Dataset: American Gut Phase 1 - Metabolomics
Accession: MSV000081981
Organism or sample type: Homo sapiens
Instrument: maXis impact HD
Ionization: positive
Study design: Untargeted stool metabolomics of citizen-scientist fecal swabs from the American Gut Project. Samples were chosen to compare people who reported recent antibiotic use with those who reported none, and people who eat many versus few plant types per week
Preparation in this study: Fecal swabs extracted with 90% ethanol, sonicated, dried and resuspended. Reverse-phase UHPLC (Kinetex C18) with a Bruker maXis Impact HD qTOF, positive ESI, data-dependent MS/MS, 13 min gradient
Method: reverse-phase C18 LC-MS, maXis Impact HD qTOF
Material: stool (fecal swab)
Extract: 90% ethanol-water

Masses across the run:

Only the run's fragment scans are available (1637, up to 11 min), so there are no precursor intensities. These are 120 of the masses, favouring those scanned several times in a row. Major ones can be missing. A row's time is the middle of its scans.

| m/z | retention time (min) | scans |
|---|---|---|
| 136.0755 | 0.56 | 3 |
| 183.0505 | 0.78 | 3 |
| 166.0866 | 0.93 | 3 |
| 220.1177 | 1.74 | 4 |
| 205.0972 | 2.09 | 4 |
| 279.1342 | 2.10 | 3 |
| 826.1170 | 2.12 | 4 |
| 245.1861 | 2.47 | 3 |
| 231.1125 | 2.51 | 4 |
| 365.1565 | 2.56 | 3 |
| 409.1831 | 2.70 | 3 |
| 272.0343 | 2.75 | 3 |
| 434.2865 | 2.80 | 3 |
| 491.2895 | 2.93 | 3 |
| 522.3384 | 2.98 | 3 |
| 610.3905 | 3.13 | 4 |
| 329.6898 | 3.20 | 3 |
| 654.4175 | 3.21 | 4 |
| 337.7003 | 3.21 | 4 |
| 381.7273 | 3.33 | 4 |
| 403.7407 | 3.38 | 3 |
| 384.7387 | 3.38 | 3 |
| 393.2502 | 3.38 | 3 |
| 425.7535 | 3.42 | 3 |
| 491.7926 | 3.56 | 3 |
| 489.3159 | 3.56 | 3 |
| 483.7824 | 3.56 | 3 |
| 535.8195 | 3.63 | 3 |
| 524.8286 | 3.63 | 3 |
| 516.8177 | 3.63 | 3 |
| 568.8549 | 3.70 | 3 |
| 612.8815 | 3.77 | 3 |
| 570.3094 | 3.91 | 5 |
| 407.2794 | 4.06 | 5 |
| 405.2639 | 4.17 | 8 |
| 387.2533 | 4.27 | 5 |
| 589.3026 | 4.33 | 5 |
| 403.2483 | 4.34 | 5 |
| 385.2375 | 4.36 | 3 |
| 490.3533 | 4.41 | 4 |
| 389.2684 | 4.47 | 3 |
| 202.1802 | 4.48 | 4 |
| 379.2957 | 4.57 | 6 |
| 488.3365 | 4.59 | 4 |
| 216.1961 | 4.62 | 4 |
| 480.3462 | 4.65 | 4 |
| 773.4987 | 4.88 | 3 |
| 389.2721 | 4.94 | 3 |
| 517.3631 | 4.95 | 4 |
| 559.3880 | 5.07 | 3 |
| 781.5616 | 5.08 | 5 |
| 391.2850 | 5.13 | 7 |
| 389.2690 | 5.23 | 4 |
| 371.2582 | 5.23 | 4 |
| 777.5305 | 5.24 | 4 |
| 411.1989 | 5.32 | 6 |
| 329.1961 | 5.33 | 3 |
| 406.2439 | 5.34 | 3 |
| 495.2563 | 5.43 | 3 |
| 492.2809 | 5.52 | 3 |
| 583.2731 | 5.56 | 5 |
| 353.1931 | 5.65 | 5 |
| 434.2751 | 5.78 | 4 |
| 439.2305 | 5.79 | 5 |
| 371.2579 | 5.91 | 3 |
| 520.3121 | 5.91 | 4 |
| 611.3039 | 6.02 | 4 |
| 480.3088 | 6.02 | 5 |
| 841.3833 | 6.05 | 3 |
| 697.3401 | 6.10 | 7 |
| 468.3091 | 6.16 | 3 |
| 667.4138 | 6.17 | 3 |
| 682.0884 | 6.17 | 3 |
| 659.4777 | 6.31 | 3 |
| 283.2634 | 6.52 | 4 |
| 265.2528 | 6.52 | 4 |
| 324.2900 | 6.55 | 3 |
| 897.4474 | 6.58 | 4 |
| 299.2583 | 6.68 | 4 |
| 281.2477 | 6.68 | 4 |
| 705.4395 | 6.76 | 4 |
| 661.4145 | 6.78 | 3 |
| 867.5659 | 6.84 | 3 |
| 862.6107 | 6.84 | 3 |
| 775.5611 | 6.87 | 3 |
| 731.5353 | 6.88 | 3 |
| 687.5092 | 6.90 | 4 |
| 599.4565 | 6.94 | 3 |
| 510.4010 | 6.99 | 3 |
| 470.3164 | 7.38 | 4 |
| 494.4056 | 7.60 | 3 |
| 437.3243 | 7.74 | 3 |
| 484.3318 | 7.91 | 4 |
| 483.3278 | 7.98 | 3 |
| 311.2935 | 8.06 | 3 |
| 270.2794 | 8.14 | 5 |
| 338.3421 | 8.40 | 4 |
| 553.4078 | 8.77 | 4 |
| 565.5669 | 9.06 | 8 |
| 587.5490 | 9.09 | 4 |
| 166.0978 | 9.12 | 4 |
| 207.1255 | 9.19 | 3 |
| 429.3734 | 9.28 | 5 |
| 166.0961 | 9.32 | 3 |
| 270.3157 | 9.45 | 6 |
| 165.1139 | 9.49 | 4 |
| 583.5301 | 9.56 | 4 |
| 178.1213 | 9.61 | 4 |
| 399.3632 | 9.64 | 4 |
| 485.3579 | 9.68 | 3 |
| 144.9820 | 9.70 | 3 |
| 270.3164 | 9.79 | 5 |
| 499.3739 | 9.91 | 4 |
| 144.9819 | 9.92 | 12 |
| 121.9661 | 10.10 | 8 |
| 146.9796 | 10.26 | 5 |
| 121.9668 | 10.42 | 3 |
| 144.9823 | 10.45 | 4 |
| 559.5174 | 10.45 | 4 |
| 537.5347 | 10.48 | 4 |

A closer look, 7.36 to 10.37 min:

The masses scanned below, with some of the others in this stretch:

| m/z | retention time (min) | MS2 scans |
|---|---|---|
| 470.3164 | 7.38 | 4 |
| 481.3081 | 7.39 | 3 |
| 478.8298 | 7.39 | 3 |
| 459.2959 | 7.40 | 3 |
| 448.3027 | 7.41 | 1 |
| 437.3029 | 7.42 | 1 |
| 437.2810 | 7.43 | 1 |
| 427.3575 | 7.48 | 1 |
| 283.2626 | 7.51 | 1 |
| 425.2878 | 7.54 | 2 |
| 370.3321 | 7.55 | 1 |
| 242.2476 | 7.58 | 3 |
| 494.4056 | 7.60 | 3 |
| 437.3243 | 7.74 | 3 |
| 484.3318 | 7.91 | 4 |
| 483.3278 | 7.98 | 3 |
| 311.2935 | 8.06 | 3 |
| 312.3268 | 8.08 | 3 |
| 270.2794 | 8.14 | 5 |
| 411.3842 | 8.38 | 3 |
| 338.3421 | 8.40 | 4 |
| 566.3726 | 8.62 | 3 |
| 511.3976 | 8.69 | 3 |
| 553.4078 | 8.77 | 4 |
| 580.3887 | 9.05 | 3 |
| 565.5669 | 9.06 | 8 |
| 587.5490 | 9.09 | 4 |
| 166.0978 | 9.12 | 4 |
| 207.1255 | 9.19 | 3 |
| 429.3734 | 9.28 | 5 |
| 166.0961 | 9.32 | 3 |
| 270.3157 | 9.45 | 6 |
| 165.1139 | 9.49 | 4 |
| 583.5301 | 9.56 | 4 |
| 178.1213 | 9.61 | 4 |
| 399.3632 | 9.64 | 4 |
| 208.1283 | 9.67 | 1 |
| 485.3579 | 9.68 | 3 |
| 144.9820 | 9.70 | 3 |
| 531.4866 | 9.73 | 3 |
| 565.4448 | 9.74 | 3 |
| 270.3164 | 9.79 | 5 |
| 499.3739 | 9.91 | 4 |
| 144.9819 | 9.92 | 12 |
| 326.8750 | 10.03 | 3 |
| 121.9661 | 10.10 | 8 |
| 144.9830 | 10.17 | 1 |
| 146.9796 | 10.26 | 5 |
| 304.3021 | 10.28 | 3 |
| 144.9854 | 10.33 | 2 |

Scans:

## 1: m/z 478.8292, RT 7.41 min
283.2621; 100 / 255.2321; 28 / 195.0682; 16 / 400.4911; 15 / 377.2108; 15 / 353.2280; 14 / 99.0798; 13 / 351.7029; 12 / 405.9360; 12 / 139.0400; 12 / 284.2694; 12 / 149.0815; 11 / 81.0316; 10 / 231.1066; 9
By mass alone: 149.0815 C7H9N4+, 99.0798 C6H11O+.

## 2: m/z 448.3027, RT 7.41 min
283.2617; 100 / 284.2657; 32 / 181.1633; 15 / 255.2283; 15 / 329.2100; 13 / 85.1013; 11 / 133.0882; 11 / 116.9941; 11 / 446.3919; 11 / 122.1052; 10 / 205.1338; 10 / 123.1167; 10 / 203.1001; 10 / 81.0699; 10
By mass alone: 123.1167 C9H15+, 85.1013 C6H13+, 81.0699 C6H9+.

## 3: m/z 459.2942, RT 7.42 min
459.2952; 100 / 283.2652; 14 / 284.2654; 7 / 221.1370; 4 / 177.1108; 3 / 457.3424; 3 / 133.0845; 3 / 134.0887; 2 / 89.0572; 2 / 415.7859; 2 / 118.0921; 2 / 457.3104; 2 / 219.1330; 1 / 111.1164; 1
Best ion formula, uncertain: C24H43O8+. A better scan would help confirm this.

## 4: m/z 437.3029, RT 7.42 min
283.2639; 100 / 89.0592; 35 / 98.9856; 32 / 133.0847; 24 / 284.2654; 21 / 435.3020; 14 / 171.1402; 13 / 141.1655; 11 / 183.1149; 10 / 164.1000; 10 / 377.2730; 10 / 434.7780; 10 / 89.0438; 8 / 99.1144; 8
Best ion formula, uncertain: C27H42NaO3+. Another ion of the same compound would help confirm this.

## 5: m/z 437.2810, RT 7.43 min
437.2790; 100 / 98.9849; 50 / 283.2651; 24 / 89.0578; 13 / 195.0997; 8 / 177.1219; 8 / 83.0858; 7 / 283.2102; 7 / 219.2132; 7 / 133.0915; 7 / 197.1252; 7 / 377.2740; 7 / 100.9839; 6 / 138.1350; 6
By mass alone: 83.0858 C6H11+.

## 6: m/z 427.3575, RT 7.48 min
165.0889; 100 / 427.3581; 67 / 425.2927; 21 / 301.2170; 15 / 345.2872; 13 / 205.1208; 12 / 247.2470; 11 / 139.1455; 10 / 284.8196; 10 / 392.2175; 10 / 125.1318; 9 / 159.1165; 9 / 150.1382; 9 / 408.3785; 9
Best ion formula, uncertain: C29H47O2+. Some main peaks are unassigned, so the spectrum may be mixed.

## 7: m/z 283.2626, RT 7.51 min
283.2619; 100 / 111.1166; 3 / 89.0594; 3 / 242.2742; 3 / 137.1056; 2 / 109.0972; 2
Best ion formula, uncertain: C18H35O2+. A better scan would help confirm this.

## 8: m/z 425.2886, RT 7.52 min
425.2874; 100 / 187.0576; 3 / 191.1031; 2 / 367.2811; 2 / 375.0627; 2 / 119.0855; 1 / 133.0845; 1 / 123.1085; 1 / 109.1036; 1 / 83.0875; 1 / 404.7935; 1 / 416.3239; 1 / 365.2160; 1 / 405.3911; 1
Best ion formula, uncertain: C22H42NaO6+. A better scan would help confirm this.

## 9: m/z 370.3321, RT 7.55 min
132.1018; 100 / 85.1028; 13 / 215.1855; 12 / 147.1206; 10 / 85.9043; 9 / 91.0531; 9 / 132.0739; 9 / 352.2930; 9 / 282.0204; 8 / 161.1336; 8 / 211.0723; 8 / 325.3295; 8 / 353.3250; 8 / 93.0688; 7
Best ion formula, uncertain: C22H44NO3+.

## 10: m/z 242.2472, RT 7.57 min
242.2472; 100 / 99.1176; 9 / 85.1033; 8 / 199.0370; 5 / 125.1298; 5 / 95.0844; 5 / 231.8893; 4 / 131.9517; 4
The ion is C15H32NO+. A better scan would help confirm this.

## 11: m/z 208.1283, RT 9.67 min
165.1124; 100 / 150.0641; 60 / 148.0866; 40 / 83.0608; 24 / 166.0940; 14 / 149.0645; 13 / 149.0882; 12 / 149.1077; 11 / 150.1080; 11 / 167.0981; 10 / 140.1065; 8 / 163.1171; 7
By mass alone: 140.1065 C8H14NO+.

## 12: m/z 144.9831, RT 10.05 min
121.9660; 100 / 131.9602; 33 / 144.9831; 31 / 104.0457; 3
Likely inorganic or metal-containing ion.

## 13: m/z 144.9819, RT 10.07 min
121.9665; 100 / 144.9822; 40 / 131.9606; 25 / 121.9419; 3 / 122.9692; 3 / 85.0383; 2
Likely inorganic or metal-containing ion.

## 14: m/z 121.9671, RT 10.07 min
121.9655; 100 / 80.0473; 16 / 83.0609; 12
Likely inorganic or metal-containing ion. A better scan would help confirm this.

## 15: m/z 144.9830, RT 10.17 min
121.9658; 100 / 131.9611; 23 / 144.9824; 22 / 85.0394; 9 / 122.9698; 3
Likely inorganic or metal-containing ion.

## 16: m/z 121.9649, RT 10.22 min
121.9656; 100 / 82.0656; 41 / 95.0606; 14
Likely inorganic or metal-containing ion. A better scan would help confirm this.

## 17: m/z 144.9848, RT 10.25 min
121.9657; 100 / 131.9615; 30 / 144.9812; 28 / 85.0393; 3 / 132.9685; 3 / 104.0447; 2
Likely inorganic or metal-containing ion. A better scan would help confirm this.

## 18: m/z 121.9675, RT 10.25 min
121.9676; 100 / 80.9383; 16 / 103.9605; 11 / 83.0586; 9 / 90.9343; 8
Likely inorganic or metal-containing ion.

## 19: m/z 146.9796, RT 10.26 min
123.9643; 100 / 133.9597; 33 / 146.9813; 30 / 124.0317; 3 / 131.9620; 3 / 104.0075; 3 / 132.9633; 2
Likely inorganic or metal-containing ion.

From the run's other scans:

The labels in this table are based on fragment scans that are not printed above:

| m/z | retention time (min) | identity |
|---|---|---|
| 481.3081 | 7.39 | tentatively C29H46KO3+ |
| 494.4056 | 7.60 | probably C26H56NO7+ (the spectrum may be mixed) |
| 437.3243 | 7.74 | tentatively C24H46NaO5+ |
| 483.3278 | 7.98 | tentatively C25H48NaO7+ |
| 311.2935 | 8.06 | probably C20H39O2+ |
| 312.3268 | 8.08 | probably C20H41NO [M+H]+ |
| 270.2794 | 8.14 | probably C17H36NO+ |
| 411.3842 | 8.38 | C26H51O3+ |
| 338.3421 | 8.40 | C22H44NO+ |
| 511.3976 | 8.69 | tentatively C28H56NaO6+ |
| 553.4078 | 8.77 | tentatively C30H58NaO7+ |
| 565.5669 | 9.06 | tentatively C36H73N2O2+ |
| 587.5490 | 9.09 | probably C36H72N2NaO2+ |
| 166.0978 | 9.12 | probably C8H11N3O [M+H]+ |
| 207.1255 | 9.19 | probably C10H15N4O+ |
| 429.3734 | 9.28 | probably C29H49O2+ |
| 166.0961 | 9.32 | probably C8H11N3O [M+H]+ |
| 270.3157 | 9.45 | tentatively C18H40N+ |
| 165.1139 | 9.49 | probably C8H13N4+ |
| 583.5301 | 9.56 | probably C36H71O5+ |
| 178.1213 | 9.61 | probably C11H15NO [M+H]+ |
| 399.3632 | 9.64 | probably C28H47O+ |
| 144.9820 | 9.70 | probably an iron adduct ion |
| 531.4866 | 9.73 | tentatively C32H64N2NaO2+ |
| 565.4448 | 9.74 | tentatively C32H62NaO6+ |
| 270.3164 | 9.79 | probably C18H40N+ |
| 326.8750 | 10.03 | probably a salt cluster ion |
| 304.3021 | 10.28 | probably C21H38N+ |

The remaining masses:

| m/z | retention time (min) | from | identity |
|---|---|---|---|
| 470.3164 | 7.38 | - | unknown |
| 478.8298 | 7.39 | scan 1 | unknown |
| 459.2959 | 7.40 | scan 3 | tentatively C24H43O8+ |
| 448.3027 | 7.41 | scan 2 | unknown |
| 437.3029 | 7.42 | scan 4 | tentatively C27H42NaO3+ |
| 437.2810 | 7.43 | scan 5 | unknown |
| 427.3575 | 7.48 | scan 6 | tentatively C29H47O2+ (the spectrum may be mixed) |
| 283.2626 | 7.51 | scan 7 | tentatively C18H35O2+ |
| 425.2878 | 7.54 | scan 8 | tentatively C22H42NaO6+ |
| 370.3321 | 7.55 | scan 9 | tentatively C22H44NO3+ |
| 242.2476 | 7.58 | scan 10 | probably C15H32NO+ |
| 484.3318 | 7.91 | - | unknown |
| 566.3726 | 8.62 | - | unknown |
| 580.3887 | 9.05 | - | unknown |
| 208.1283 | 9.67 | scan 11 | unknown |
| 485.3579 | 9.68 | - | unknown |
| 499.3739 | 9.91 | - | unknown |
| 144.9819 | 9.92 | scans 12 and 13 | probably an inorganic or metal-containing ion |
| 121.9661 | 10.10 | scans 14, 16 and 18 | probably an inorganic or metal-containing ion |
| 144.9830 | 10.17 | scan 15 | probably an inorganic or metal-containing ion |
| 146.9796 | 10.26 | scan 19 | probably an inorganic or metal-containing ion |
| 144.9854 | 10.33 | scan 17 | probably an inorganic or metal-containing ion |